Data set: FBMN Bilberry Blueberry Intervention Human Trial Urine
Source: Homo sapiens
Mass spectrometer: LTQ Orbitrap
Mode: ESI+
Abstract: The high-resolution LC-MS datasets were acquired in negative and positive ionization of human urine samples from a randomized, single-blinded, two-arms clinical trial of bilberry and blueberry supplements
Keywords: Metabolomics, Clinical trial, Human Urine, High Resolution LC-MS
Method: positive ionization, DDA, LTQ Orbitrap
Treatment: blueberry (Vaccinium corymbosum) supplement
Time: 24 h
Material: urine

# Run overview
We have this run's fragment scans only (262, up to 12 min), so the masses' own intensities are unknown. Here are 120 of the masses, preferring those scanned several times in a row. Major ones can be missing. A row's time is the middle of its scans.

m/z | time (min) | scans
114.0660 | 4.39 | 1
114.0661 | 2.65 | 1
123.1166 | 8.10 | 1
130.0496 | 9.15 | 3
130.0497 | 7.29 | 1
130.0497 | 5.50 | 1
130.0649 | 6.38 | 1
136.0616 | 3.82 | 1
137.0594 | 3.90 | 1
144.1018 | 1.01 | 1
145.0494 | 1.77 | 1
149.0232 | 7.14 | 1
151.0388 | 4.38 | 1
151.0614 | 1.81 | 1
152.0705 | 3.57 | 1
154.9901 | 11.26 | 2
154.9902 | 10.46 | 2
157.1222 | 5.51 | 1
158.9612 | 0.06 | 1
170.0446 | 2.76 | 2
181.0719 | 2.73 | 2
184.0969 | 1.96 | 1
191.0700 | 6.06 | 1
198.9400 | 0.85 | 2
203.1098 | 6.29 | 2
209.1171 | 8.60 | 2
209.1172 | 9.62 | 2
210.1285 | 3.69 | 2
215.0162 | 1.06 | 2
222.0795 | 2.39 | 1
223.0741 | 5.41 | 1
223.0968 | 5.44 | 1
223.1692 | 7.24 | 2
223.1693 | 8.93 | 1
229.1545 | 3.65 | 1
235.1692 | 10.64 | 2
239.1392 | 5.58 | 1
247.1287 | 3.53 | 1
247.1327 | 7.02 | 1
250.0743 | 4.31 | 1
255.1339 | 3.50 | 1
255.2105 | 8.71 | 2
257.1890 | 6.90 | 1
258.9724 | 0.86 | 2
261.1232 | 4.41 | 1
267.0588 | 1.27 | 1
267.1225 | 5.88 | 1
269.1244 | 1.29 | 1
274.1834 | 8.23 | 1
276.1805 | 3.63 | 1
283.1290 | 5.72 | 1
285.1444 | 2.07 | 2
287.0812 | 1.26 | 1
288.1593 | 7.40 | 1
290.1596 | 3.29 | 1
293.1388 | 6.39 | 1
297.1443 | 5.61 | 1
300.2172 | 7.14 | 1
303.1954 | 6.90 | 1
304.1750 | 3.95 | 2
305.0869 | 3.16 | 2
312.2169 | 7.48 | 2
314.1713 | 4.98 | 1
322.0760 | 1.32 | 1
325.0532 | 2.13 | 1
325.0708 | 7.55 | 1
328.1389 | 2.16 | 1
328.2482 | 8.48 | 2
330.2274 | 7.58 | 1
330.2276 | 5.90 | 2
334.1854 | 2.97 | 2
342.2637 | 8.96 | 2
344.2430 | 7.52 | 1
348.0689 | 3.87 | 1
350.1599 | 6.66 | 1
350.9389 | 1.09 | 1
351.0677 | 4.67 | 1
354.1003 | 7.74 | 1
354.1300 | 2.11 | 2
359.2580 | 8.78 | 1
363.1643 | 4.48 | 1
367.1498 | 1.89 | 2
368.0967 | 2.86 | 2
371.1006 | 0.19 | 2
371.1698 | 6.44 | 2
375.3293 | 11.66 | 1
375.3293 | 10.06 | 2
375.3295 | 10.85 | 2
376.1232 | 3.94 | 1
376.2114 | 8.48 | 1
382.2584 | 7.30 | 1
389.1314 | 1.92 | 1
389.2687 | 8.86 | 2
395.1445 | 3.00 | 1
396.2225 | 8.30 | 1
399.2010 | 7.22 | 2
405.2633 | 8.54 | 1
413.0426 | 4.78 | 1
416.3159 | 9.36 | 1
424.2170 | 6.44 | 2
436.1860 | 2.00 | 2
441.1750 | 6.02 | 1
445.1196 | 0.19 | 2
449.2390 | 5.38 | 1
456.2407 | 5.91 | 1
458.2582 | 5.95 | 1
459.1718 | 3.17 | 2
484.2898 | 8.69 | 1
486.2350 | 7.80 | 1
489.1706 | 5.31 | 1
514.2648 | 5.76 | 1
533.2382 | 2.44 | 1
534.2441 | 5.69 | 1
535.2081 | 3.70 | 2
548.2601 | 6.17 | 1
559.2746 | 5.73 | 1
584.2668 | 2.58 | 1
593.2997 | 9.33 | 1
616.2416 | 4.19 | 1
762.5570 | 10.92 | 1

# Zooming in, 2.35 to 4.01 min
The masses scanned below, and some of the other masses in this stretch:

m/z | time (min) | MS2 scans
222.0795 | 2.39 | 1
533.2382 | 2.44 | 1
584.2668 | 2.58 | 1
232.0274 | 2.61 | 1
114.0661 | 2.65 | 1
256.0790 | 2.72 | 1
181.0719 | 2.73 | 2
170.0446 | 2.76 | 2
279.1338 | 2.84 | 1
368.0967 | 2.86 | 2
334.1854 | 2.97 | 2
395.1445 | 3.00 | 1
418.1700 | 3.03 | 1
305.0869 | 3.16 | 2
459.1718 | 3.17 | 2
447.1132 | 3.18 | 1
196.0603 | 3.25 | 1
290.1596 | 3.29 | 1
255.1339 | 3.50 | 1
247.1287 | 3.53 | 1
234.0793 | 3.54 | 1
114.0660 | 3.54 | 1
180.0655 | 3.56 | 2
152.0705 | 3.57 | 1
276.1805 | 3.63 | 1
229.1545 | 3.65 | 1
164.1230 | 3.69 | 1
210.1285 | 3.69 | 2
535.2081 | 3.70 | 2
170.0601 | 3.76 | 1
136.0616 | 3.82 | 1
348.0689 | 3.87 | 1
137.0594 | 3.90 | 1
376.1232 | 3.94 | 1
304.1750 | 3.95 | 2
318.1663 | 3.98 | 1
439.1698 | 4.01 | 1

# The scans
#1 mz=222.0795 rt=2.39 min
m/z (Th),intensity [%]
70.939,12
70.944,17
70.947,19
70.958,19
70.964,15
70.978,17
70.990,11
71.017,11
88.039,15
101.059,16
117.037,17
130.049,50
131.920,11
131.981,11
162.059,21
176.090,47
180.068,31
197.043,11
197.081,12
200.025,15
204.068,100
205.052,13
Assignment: Precursor loses NH3 to 205.052, H2O to 204.068, C2H2O to 180.068, C2H4O2 to 162.059. Tentative composition C8H16NO4S+.

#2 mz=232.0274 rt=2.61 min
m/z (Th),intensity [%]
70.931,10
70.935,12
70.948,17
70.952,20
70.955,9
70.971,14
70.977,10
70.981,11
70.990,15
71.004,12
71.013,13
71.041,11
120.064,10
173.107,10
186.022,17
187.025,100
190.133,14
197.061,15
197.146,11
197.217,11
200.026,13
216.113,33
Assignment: Precursor loses CH2O2 to 186.022. The ion is C8H10NO5S+. This scan alone may not settle the call. Much of the strong signal is not assigned to this ion.

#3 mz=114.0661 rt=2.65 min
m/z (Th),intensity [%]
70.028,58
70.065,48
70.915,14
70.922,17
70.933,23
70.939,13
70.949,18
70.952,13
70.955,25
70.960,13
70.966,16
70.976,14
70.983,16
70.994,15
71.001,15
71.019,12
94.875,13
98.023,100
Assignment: The ion is C4H8N3O+. This scan alone may not settle the call. Much of the strong signal is not assigned to this ion.

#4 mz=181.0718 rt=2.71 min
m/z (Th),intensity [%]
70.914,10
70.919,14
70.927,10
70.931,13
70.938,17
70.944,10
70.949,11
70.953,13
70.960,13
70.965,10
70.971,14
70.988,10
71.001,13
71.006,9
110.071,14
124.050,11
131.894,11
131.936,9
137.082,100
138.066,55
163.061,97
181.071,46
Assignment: Precursor loses H2O to 163.061, HNCO to 138.066, CO2 to 137.082. Tentatively Theobromine, Cn1cnc2c1c(=O)[nH]c(=O)n2C (C7H8N4O2, [M+H]+). This scan alone may not settle the call.
Possible structures for C7H8N4O2 [M+H]+ (probability):
Theobromine, Cn1cnc2c1c(=O)[nH]c(=O)n2C, p=0.58
something else, p=0.42

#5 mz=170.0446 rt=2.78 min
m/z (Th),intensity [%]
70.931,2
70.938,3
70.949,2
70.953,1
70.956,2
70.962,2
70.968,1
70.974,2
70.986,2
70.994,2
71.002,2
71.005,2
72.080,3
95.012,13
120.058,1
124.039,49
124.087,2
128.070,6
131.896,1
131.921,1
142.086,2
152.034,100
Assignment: Precursor loses H2O to 152.034, CH2O2 to 124.039, C2H5NO2 to 95.012. C7H8NO4+; most likely C7H7NO4 as [M+H]+. No structure assigned. This scan alone may not settle the call.
Possible structures for C7H7NO4 [M+H]+ (probability):
N-(2-furoyl)glycine, O=C(O)CNC(=O)c1ccco1, p=0.21
3,5-Dihydroxyanthranilic acid, Nc1c(O)cc(O)cc1C(=O)O, p=0.04
something else, p=0.75

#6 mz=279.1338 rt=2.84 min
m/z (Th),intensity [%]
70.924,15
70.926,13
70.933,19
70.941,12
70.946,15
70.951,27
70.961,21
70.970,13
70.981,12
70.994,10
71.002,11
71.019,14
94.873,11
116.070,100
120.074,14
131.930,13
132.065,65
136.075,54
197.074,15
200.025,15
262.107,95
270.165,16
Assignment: Precursor loses NH3 to 262.107. Tentative composition C14H19N2O4+.
Possible structures for C14H18N2O4 [M+H]+ (probability):
tyrosyl-proline, NC(Cc1ccc(O)cc1)C(=O)N1CCCC1C(=O)O, p=0.13
something else, p=0.87

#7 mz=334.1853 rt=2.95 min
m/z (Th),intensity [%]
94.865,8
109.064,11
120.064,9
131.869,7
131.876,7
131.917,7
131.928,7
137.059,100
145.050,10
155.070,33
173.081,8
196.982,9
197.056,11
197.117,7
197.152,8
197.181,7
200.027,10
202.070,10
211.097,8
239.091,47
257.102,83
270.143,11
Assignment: Tentative composition C15H28NO7+.

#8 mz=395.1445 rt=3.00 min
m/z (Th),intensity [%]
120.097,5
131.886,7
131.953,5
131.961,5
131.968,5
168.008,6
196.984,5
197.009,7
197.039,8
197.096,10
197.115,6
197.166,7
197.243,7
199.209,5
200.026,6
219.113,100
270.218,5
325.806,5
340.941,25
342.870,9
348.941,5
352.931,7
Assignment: Precursor loses C6H8O6 to 219.113. Tentative composition C18H23N2O8+.

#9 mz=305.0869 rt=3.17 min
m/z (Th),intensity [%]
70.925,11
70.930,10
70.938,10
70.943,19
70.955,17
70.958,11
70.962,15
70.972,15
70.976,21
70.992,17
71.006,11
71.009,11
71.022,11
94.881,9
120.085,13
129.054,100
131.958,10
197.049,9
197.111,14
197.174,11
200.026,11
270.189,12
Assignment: Precursor loses C6H8O6 to 129.054. Tentative composition C12H17O9+. This ion alone may not settle the call. Much of the strong signal is not assigned to this ion.

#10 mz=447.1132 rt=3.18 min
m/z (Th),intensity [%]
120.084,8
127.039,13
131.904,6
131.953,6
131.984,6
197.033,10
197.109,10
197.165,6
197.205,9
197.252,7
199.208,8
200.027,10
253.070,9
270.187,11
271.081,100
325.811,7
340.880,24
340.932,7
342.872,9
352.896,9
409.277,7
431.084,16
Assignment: Precursor loses C6H8O6 to 271.081.

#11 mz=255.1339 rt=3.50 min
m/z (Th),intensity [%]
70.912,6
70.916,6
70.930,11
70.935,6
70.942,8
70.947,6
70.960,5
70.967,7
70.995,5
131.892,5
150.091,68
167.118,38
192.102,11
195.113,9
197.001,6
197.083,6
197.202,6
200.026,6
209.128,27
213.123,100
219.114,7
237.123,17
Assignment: Precursor loses H2O to 237.123, C2H2O to 213.123, CH2O2 to 209.128. C12H19N2O4+; most likely C12H18N2O4 as [M+H]+. No structure assigned. Likely class: Carboxylic acids and derivatives.
Possible structures for C12H18N2O4 [M+H]+ (probability):
2-acetamido-6-(5-oxo-2H-pyrrol-1-yl)hexanoic acid, CC(=O)NC(CCCCN1CC=CC1=O)C(=O)O, p=0.10
CC#CC(=O)NCCCCC(NC(C)=O)C(=O)O (in silico), p=0.06
something else, p=0.84

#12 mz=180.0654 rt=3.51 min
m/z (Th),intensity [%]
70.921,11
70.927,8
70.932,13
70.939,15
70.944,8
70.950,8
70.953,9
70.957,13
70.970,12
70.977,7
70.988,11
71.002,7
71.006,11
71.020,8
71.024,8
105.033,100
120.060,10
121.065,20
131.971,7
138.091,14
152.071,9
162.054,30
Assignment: Precursor loses H2O to 162.054, C2H5NO2 to 105.033. Tentatively Hippuric acid, O=C(O)CNC(=O)c1ccccc1 (C9H9NO3, [M+H]+). Likely class: Benzene and substituted derivatives.
Possible structures for C9H9NO3 [M+H]+ (probability):
Hippuric acid, O=C(O)CNC(=O)c1ccccc1, p=0.60
something else, p=0.40

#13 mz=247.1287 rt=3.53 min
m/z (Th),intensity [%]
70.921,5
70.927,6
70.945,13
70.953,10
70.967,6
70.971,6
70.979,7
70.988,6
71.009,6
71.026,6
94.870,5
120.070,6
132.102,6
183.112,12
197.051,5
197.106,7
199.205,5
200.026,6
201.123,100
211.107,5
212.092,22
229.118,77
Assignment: Precursor loses H2O to 229.118, H2O + NH3 to 212.092, CH2O2 to 201.123, CH2O2 + H2O to 183.112. C10H19N2O5+; most likely C10H18N2O5 as [M+H]+. No structure assigned. Likely class: Carboxylic acids and derivatives.

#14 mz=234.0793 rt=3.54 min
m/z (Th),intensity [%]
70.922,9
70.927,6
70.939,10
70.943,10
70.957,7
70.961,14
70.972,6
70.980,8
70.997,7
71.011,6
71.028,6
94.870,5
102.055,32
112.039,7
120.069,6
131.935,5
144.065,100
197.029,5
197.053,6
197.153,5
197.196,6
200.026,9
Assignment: C9H16NO4S+; most likely C9H15NO4S as [M+H]+. No structure assigned. Likely class: Carboxylic acids and derivatives.

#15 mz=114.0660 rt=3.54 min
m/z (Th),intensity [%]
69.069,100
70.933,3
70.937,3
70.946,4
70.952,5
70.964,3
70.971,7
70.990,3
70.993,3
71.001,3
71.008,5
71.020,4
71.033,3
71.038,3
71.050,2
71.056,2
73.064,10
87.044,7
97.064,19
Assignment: C4H8N3O+; most likely C4H7N3O as [M+H]+. No structure assigned. Much of the strong signal is not assigned to this ion.

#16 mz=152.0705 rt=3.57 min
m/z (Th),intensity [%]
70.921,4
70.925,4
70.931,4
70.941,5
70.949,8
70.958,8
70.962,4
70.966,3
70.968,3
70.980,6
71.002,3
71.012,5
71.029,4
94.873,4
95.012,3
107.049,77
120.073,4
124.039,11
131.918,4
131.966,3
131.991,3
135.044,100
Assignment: Precursor loses NH3 to 135.044, C2H4 to 124.039, CH3NO to 107.049. C8H10NO2+; most likely C8H9NO2 as [M+H]+. No structure assigned.
Possible structures for C8H9NO2 [M+H]+ (probability):
4-(Aminomethyl)benzoic acid, NCc1ccc(C(=O)O)cc1, p=0.24
something else, p=0.76

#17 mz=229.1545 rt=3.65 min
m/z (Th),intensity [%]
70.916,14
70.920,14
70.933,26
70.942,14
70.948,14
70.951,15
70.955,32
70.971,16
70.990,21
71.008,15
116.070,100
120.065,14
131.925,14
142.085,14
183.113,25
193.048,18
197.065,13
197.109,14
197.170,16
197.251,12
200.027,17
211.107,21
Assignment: Precursor loses C2H6O to 183.113. C11H21N2O3+; most likely C11H20N2O3 as [M+H]+. No structure assigned. Much of the strong signal is not assigned to this ion.

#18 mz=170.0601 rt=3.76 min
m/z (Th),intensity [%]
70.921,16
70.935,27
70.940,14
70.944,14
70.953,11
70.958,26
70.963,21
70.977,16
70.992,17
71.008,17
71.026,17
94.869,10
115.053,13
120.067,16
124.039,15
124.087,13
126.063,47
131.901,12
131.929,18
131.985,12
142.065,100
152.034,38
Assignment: Precursor loses CO to 142.065. Tentative composition C11H8NO+. Much of the strong signal is not assigned to this ion.

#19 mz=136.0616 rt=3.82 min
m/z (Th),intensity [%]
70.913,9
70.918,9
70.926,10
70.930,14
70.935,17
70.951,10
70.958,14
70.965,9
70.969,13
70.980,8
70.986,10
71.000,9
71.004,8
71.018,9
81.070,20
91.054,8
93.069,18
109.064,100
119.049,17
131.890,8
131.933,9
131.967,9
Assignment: Tentative composition C5H6N5+. Much of the strong signal is not assigned to this ion.

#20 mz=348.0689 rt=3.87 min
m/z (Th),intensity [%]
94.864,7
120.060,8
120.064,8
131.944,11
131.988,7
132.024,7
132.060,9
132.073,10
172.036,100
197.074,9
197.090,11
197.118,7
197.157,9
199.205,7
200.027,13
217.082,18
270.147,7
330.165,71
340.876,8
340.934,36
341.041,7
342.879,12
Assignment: Precursor loses C6H8O6 to 172.036. Tentative composition C14H15NNaO8+. This ion alone may not settle the call. Much of the strong signal is not assigned to this ion.

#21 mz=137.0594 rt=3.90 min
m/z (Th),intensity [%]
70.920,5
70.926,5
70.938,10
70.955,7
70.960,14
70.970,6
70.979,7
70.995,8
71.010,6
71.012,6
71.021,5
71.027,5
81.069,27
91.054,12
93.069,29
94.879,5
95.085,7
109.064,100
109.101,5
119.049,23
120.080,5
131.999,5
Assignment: Precursor loses H2O to 119.049, CO to 109.064, CO2 to 93.069, CH2O2 to 91.054. C8H9O2+; most likely C8H8O2 as [M+H]+. No structure assigned.

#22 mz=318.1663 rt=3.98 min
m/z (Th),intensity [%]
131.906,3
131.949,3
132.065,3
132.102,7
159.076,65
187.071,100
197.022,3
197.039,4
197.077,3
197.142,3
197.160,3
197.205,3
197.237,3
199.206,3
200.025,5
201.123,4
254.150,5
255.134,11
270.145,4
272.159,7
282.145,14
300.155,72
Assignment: C13H24N3O6+; most likely C13H23N3O6 as [M+H]+. No structure assigned.

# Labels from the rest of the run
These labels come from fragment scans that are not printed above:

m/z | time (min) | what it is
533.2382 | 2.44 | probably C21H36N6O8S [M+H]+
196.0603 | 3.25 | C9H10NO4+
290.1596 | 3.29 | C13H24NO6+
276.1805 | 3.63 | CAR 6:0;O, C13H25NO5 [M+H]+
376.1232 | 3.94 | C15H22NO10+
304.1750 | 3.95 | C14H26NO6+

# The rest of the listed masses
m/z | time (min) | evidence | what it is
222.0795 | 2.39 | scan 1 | tentatively C8H16NO4S+
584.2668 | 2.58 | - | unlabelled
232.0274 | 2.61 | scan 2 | probably C8H10NO5S+ (the spectrum may be mixed)
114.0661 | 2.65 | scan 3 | probably C4H8N3O+ (the spectrum may be mixed)
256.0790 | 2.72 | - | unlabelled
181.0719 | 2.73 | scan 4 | tentatively Theobromine, C7H8N4O2 [M+H]+
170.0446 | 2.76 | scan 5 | probably C7H7NO4 [M+H]+
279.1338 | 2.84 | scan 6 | tentatively C14H19N2O4+
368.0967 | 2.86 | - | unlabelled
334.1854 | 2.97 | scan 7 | tentatively C15H28NO7+
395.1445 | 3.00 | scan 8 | tentatively C18H23N2O8+
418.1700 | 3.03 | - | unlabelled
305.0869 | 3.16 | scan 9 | tentatively C12H17O9+ (the spectrum may be mixed)
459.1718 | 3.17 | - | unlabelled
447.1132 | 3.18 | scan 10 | unlabelled
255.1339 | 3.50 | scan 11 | probably C12H18N2O4 [M+H]+
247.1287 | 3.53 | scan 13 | probably C10H18N2O5 [M+H]+
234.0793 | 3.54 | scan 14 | probably C9H15NO4S [M+H]+
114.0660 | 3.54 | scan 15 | probably C4H7N3O [M+H]+ (the spectrum may be mixed)
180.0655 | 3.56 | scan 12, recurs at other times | tentatively Hippuric acid, C9H9NO3 [M+H]+ (perhaps background, or a peak's tail)
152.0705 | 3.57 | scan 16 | probably C8H9NO2 [M+H]+
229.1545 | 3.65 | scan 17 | probably C11H20N2O3 [M+H]+ (the spectrum may be mixed)
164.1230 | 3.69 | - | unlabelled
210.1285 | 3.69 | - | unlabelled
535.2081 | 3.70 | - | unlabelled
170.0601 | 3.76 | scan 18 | tentatively C11H8NO+ (the spectrum may be mixed)
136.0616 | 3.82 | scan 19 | tentatively C5H6N5+ (the spectrum may be mixed)
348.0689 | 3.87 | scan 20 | tentatively C14H15NNaO8+ (the spectrum may be mixed)
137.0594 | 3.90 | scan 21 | probably C8H8O2 [M+H]+
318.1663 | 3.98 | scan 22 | probably C13H23N3O6 [M+H]+
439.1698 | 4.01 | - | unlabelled